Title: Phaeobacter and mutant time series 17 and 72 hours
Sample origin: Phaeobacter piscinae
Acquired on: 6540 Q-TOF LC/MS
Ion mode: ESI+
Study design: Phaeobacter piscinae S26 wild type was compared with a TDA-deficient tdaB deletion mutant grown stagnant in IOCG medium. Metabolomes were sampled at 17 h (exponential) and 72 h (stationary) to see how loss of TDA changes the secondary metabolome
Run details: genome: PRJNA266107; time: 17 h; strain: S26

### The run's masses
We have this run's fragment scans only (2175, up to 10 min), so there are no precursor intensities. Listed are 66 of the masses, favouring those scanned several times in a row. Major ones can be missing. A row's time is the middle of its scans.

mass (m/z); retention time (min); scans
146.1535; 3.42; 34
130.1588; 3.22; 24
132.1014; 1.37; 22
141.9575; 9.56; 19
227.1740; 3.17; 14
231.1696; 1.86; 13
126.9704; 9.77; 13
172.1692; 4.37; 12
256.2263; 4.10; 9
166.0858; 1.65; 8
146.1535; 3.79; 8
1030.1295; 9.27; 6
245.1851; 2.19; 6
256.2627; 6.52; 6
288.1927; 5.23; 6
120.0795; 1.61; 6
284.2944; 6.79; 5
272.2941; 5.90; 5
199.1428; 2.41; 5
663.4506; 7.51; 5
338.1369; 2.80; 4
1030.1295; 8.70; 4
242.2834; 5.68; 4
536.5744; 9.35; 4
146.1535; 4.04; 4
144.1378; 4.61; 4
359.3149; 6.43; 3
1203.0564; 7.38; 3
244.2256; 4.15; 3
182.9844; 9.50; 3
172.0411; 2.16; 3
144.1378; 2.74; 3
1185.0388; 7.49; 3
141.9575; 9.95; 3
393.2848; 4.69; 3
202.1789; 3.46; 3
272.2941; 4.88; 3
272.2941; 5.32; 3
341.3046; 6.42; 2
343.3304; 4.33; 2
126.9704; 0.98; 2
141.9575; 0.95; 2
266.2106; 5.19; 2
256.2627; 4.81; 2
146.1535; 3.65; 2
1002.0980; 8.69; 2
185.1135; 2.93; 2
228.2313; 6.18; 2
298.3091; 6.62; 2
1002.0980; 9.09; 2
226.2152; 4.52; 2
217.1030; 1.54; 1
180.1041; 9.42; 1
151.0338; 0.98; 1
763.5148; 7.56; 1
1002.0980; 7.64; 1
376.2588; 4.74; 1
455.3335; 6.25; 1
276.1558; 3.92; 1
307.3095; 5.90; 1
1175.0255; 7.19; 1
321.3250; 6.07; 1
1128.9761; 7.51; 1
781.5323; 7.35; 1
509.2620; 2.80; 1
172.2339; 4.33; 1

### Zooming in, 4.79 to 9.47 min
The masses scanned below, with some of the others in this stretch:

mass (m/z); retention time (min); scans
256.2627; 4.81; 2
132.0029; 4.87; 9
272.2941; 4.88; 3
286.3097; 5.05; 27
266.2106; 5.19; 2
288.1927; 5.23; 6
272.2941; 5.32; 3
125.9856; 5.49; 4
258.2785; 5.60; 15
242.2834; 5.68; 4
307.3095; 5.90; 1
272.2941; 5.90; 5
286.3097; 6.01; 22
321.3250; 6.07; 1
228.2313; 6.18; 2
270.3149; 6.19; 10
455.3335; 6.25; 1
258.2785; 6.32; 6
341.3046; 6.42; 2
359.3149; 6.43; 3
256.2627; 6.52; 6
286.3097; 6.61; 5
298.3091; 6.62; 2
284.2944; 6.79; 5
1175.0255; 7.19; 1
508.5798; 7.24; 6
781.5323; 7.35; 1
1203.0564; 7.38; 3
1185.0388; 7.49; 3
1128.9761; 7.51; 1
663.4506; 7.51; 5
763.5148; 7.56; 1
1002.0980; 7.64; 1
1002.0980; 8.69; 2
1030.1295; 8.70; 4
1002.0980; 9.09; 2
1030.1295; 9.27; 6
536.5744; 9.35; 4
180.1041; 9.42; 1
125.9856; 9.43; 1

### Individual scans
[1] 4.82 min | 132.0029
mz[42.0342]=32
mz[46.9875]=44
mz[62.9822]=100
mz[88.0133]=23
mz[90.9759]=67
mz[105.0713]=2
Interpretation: Likely inorganic or metal-containing ion. (p = 0.80)

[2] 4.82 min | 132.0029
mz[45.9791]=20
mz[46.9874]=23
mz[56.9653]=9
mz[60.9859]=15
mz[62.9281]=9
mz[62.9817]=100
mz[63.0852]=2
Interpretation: Likely inorganic or metal-containing ion. (p = 0.80)

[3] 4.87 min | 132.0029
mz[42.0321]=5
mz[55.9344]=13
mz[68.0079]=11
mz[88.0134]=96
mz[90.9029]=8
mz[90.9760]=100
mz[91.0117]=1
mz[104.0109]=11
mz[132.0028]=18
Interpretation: Likely inorganic or metal-containing ion. This scan alone may not settle the call. (p = 0.77)

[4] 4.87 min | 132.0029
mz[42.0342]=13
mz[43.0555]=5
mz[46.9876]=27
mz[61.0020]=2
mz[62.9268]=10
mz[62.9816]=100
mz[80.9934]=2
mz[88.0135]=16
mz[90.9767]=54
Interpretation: Likely inorganic or metal-containing ion. (p = 0.80)

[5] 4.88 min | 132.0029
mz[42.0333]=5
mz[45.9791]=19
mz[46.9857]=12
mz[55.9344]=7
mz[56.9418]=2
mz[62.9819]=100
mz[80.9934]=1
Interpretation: Likely inorganic or metal-containing ion. (p = 0.80)

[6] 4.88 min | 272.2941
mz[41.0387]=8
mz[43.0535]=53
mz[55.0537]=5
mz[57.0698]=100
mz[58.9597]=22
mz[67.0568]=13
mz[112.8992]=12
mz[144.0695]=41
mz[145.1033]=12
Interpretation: The ion is C17H38NO+. This scan alone may not settle the call. (p = 0.98).
Assigned peaks: 41.0387 C3H5+; 43.0535 C3H7+; 55.0537 C4H7+; 57.0698 C4H9+

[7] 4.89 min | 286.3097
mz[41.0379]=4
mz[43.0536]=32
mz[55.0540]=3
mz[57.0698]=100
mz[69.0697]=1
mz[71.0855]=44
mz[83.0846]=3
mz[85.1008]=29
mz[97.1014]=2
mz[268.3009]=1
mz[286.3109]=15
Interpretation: The ion is C18H40NO+. (p = 1.00).
Assigned peaks: 41.0379 C3H5+; 43.0536 C3H7+; 57.0698 C4H9+; 71.0855 C5H11+; 85.1008 C6H13+; 286.3109 C18H40NO+ precursor

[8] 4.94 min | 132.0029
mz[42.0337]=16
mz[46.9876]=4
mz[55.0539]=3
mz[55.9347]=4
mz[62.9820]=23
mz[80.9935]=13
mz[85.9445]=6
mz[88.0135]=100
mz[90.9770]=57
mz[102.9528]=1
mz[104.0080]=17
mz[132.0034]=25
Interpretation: Likely inorganic or metal-containing ion. This scan alone may not settle the call. (p = 0.78)

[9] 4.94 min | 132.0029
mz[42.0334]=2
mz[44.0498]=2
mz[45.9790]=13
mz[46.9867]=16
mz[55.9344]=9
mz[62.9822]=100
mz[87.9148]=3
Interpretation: Likely inorganic or metal-containing ion. (p = 0.80)

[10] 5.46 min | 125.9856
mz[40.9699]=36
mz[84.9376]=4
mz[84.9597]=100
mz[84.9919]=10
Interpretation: Likely inorganic or metal-containing ion. This scan alone may not settle the call. (p = 0.63)

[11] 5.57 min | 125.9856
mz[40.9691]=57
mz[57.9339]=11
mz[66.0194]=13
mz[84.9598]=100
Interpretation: Likely inorganic or metal-containing ion. This scan alone may not settle the call. (p = 0.58)

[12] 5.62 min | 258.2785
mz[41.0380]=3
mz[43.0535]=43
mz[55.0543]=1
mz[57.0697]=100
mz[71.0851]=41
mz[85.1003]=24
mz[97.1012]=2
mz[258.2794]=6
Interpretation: The ion is C16H36NO+. (p = 0.99).
Assigned peaks: 43.0535 C3H7+; 57.0697 C4H9+; 71.0851 C5H11+; 85.1003 C6H13+; 258.2794 C16H36NO+ precursor

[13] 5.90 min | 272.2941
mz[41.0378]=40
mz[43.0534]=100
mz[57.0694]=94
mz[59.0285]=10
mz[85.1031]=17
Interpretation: Tentative composition C17H38NO+. (p = 0.75).
Assigned peaks: 41.0378 C3H5+; 43.0534 C3H7+; 57.0694 C4H9+

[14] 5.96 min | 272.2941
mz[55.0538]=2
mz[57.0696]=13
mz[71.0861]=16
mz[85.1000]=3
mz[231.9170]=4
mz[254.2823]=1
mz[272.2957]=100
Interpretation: The ion is C17H38NO+. (p = 1.00).
Assigned peaks: 55.0538 C4H7+; 57.0696 C4H9+; 71.0861 C5H11+; 85.1000 C6H13+; 254.2823 C17H36N+ loss of H2O; 272.2957 C17H38NO+ precursor

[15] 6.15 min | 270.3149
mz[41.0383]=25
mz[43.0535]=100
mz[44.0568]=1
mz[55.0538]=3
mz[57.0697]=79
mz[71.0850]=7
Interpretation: The ion is C18H40N+. (p = 0.98). Class: Organonitrogen compounds. This scan alone may not settle the call.
Assigned peaks: 41.0383 C3H5+; 43.0535 C3H7+; 57.0697 C4H9+; 71.0850 C5H11+

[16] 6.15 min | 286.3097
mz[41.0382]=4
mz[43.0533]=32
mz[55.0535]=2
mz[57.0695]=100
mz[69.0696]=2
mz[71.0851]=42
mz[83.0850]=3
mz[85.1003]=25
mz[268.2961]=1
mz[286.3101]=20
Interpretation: The ion is C18H40NO+. (p = 1.00).
Assigned peaks: 43.0533 C3H7+; 57.0695 C4H9+; 71.0851 C5H11+; 85.1003 C6H13+; 286.3101 C18H40NO+ precursor

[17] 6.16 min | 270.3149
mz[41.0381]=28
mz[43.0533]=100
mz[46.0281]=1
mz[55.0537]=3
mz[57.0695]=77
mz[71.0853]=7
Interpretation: The ion is C18H40N+. (p = 0.98). Class: Organonitrogen compounds. This scan alone may not settle the call.
Assigned peaks: 41.0381 C3H5+; 43.0533 C3H7+; 57.0695 C4H9+; 71.0853 C5H11+

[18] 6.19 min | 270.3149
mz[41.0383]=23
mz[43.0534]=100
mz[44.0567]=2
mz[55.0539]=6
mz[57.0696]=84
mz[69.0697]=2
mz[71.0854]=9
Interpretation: The ion is C18H40N+. (p = 0.96). Class: Organonitrogen compounds. This scan alone may not settle the call.
Assigned peaks: 41.0383 C3H5+; 43.0534 C3H7+; 55.0539 C4H7+; 57.0696 C4H9+; 71.0854 C5H11+

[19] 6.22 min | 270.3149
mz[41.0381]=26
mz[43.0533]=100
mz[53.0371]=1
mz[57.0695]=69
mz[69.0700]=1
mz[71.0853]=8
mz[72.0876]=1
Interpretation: The ion is C18H40N+. (p = 0.90). Class: Organonitrogen compounds. This scan alone may not settle the call.
Assigned peaks: 41.0381 C3H5+; 43.0533 C3H7+; 57.0695 C4H9+; 71.0853 C5H11+

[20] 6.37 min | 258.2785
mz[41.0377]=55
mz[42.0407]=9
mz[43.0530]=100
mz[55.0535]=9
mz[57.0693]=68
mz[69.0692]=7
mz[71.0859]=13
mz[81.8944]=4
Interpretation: The ion is C16H36NO+. (p = 0.96).
Assigned peaks: 41.0377 C3H5+; 55.0535 C4H7+; 57.0693 C4H9+; 69.0692 C5H9+; 71.0859 C5H11+

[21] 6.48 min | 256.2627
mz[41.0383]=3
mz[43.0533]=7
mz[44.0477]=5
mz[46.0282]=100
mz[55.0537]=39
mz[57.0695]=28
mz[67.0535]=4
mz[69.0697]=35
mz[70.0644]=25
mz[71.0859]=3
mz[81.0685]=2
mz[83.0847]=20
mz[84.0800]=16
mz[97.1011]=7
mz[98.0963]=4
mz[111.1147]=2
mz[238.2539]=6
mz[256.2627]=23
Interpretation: Ion C16H34NO+, likely [M+H]+ of C16H33NO; structure open. (p = 0.94).
Possible structures for C16H33NO [M+H]+ (probability): 6% N-hexadecylidenehydroxylamine, CCCCCCCCCCCCCCCC=NO; 5% N-pentadecylmethanimine oxide, C=[N+]([O-])CCCCCCCCCCCCCCC; 89% something else
Assigned peaks: 43.0533 C3H7+; 46.0282 CH4NO+; 55.0537 C4H7+; 57.0695 C4H9+; 67.0535 C5H7+; 69.0697 C5H9+; 70.0644 C4H8N+; 83.0847 C6H11+; 84.0800 C5H10N+; 97.1011 C7H13+; 238.2539 C16H32N+ loss of H2O; 256.2627 C16H34NO+ precursor

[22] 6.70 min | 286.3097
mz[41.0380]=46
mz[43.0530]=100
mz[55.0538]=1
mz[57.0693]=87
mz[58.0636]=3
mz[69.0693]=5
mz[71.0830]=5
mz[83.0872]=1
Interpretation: The ion is C18H40NO+. (p = 0.93).
Assigned peaks: 41.0380 C3H5+; 57.0693 C4H9+; 69.0693 C5H9+

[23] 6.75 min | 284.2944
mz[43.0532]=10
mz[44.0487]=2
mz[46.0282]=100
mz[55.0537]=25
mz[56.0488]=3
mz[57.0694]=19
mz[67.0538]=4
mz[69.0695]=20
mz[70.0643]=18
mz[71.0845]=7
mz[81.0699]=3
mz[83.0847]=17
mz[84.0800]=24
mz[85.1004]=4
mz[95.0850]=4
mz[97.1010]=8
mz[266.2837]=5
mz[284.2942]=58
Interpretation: Tentative composition C18H38NO+. This scan alone may not settle the call. (p = 0.88).
Possible structures for C18H37NO [M+H]+ (probability): 30% Dodecanamide, N-hexyl-, CCCCCCCCCCCC(=O)NCCCCCC; 3% N-hexadecylacetamide, CCCCCCCCCCCCCCCCNC(C)=O; 67% something else
Assigned peaks: 43.0532 C3H7+; 46.0282 CH4NO+; 55.0537 C4H7+; 57.0694 C4H9+; 67.0538 C5H7+; 69.0695 C5H9+; 70.0643 C4H8N+; 71.0845 C5H11+; 83.0847 C6H11+; 84.0800 C5H10N+; 95.0850 C7H11+; 97.1010 C7H13+; 266.2837 C18H36N+ loss of H2O; 284.2942 C18H38NO+ precursor

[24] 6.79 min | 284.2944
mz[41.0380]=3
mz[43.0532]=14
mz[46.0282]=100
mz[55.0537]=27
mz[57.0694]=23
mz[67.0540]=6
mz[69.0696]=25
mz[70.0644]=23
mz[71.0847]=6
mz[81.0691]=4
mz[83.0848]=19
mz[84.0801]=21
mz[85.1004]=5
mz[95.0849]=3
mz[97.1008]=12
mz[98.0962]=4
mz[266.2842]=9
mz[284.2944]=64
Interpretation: Tentative composition C18H38NO+. This scan alone may not settle the call. (p = 0.89).
Possible structures for C18H37NO [M+H]+ (probability): 30% Dodecanamide, N-hexyl-, CCCCCCCCCCCC(=O)NCCCCCC; 3% N-hexadecylacetamide, CCCCCCCCCCCCCCCCNC(C)=O; 67% something else
Assigned peaks: 43.0532 C3H7+; 46.0282 CH4NO+; 55.0537 C4H7+; 57.0694 C4H9+; 67.0540 C5H7+; 69.0696 C5H9+; 70.0644 C4H8N+; 71.0847 C5H11+; 83.0848 C6H11+; 84.0801 C5H10N+; 85.1004 C6H13+; 97.1008 C7H13+; 266.2842 C18H36N+ loss of H2O; 284.2944 C18H38NO+ precursor

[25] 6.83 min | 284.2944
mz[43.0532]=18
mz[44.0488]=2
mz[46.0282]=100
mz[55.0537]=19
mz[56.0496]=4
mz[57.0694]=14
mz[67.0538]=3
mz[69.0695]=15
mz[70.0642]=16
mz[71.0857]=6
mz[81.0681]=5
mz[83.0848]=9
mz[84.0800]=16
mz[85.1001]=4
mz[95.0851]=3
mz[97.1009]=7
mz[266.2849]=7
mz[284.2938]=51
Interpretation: The ion is C18H38NO+. This scan alone may not settle the call. (p = 0.93).
Possible structures for C18H37NO [M+H]+ (probability): 30% Dodecanamide, N-hexyl-, CCCCCCCCCCCC(=O)NCCCCCC; 3% N-hexadecylacetamide, CCCCCCCCCCCCCCCCNC(C)=O; 67% something else
Assigned peaks: 43.0532 C3H7+; 46.0282 CH4NO+; 55.0537 C4H7+; 57.0694 C4H9+; 69.0695 C5H9+; 70.0642 C4H8N+; 71.0857 C5H11+; 83.0848 C6H11+; 84.0800 C5H10N+; 97.1009 C7H13+; 266.2849 C18H36N+ loss of H2O; 284.2938 C18H38NO+ precursor

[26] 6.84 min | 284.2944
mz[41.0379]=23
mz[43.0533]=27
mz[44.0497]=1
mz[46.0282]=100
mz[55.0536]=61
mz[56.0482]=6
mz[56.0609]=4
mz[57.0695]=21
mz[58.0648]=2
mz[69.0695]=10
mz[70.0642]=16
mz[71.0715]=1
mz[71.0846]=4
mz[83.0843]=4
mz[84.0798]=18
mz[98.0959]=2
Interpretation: Ion C18H38NO+, likely [M+H]+ of C18H37NO; structure open. This scan alone may not settle the call. (p = 0.71).
Possible structures for C18H37NO [M+H]+ (probability): 30% Dodecanamide, N-hexyl-, CCCCCCCCCCCC(=O)NCCCCCC; 3% N-hexadecylacetamide, CCCCCCCCCCCCCCCCNC(C)=O; 67% something else
Assigned peaks: 41.0379 C3H5+; 43.0533 C3H7+; 46.0282 CH4NO+; 55.0536 C4H7+; 57.0695 C4H9+; 69.0695 C5H9+; 70.0642 C4H8N+; 84.0798 C5H10N+

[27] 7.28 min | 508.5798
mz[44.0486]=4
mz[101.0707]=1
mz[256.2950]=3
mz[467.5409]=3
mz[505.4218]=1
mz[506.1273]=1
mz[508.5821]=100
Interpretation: Tentative composition C35H74N+.

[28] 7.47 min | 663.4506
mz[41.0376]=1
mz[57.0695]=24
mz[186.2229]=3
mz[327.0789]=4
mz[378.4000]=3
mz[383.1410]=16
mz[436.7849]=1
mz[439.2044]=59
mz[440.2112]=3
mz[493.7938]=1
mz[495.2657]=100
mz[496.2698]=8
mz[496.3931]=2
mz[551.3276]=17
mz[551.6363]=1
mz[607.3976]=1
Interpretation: Likely Tris(2,4-di-tert-butylphenyl)phosphate, CC(C)(C)c1ccc(OP(=O)(Oc2ccc(C(C)(C)C)cc2C(C)(C)C)Oc2ccc(C(C)(C)C)cc2C(C)(C)C)c(C(C)(C)C)c1 (C42H63O4P, [M+H]+). (p = 0.80). Class: Organic phosphoric acids and derivatives.
Possible structures for C42H63O4P [M+H]+ (probability): 80% Tris(2,4-di-tert-butylphenyl)phosphate, CC(C)(C)c1ccc(OP(=O)(Oc2ccc(C(C)(C)C)cc2C(C)(C)C)Oc2ccc(C(C)(C)C)cc2C(C)(C)C)c(C(C)(C)C)c1; 20% something else
Assigned peaks: 57.0695 C4H9+ (piece *C(C)(C)C); 383.1410 C22H24O4P+; 439.2044 C26H32O4P+; 495.2657 C30H40O4P+; 551.3276 C34H48O4P+

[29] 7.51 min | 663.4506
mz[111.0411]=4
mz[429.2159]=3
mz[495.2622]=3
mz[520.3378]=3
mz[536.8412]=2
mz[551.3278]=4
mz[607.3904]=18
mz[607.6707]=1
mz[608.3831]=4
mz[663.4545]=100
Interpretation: Ion C42H64O4P+, likely [M+H]+ of C42H63O4P; structure open. (p = 0.89). Class: Organic phosphoric acids and derivatives.
Possible structures for C42H63O4P [M+H]+ (probability): 28% Tris(2,4-di-tert-butylphenyl)phosphate, CC(C)(C)c1ccc(OP(=O)(Oc2ccc(C(C)(C)C)cc2C(C)(C)C)Oc2ccc(C(C)(C)C)cc2C(C)(C)C)c(C(C)(C)C)c1; 8% tris[3,5-di(butan-2-yl)phenyl] phosphate, CCC(C)c1cc(OP(=O)(Oc2cc(C(C)CC)cc(C(C)CC)c2)Oc2cc(C(C)CC)cc(C(C)CC)c2)cc(C(C)CC)c1; 5% CC(C)(C)c1cc(OP(=O)(Oc2ccc(C(C)(C)C)cc2C(C)(C)C)Oc2ccc(C(C)(C)C)cc2C(C)(C)C)cc(C(C)(C)C)c1; 4% tris(2,5-ditert-butylphenyl) phosphate, CC(C)(C)c1ccc(C(C)(C)C)c(OP(=O)(Oc2cc(C(C)(C)C)ccc2C(C)(C)C)Oc2cc(C(C)(C)C)ccc2C(C)(C)C)c1; 55% something else
Assigned peaks: 429.2159 C25H34O4P+; 495.2622 C30H40O4P+; 551.3278 C34H48O4P+; 607.3904 C38H56O4P+ loss of C4H8; 663.4545 C42H64O4P+ precursor

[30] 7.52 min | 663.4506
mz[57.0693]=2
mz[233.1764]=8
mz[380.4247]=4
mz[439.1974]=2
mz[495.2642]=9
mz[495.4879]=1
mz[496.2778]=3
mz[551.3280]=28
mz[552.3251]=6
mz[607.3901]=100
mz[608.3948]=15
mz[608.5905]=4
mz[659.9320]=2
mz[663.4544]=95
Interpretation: Likely Tris(2,4-di-tert-butylphenyl)phosphate, CC(C)(C)c1ccc(OP(=O)(Oc2ccc(C(C)(C)C)cc2C(C)(C)C)Oc2ccc(C(C)(C)C)cc2C(C)(C)C)c(C(C)(C)C)c1 (C42H63O4P, [M+H]+). (p = 0.86).
Possible structures for C42H63O4P [M+H]+ (probability): 86% Tris(2,4-di-tert-butylphenyl)phosphate, CC(C)(C)c1ccc(OP(=O)(Oc2ccc(C(C)(C)C)cc2C(C)(C)C)Oc2ccc(C(C)(C)C)cc2C(C)(C)C)c(C(C)(C)C)c1; 14% something else
Assigned peaks: 495.2642 C30H40O4P+; 551.3280 C34H48O4P+; 607.3901 C38H56O4P+ loss of C4H8; 663.4544 C42H64O4P+ precursor

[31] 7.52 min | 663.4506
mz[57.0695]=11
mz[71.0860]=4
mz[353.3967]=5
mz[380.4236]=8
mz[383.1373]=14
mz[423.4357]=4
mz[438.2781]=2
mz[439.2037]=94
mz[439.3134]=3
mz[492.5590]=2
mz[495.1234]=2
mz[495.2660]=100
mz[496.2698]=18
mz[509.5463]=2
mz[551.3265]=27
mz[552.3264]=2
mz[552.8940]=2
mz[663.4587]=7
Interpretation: Likely Tris(2,4-di-tert-butylphenyl)phosphate, CC(C)(C)c1ccc(OP(=O)(Oc2ccc(C(C)(C)C)cc2C(C)(C)C)Oc2ccc(C(C)(C)C)cc2C(C)(C)C)c(C(C)(C)C)c1 (C42H63O4P, [M+H]+). (p = 0.80). Class: Organic phosphoric acids and derivatives.
Possible structures for C42H63O4P [M+H]+ (probability): 80% Tris(2,4-di-tert-butylphenyl)phosphate, CC(C)(C)c1ccc(OP(=O)(Oc2ccc(C(C)(C)C)cc2C(C)(C)C)Oc2ccc(C(C)(C)C)cc2C(C)(C)C)c(C(C)(C)C)c1; 20% something else
Assigned peaks: 57.0695 C4H9+ (piece *C(C)(C)C); 439.2037 C26H32O4P+; 495.2660 C30H40O4P+; 551.3265 C34H48O4P+; 663.4587 C42H64O4P+ precursor

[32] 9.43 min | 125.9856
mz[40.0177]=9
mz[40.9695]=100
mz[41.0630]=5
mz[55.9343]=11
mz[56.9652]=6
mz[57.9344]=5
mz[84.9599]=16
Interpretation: Likely inorganic or metal-containing ion. (p = 0.80)

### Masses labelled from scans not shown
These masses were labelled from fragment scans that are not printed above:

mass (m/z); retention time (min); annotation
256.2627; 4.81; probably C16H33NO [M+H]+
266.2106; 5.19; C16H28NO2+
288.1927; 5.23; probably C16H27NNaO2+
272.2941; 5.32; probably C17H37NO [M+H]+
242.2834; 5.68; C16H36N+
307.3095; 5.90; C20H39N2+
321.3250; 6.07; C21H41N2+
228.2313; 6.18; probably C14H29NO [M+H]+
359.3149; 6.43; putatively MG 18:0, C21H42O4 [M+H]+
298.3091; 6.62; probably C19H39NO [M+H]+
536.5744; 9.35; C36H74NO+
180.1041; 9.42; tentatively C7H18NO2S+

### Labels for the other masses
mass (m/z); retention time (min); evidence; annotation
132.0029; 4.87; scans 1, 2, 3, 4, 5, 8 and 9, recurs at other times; probably an inorganic or metal-containing ion (perhaps background, or a peak's tail)
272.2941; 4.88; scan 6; probably C17H38NO+
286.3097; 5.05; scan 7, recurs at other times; C18H40NO+ (perhaps background, or a peak's tail)
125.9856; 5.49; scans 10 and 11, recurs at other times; probably an inorganic or metal-containing ion (perhaps background, or a peak's tail)
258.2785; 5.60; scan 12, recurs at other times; C16H36NO+ (perhaps background, or a peak's tail)
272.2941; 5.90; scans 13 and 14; tentatively C17H38NO+
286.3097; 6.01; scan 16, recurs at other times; C18H40NO+ (perhaps background, or a peak's tail)
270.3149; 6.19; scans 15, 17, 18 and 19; probably C18H40N+
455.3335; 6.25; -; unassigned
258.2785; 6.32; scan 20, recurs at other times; C16H36NO+ (perhaps background, or a peak's tail)
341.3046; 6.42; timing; probably [M+H-H2O]+ of the molecule that gives 359.3149 (putatively MG 18:0)
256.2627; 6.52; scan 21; probably C16H33NO [M+H]+
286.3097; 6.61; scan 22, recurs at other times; C18H40NO+ (perhaps background, or a peak's tail)
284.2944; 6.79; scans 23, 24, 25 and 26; probably C18H37NO [M+H]+
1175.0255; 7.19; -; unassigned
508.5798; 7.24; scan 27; tentatively C35H74N+
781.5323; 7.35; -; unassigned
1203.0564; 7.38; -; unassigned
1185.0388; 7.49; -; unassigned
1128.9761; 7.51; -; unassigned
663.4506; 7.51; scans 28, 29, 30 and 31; likely Tris(2,4-di-tert-butylphenyl)phosphate, C42H63O4P [M+H]+, usually a lab contaminant
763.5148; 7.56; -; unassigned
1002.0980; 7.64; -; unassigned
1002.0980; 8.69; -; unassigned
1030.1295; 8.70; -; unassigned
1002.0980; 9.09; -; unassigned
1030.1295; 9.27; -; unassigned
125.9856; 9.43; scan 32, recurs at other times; probably an inorganic or metal-containing ion (perhaps background, or a peak's tail)

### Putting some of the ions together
- At 6.43 min, 2 masses probably come from one molecule, putatively MG 18:0 (C21H42O4): 359.3149 [M+H]+ and 341.3046 [M+H-H2O]+.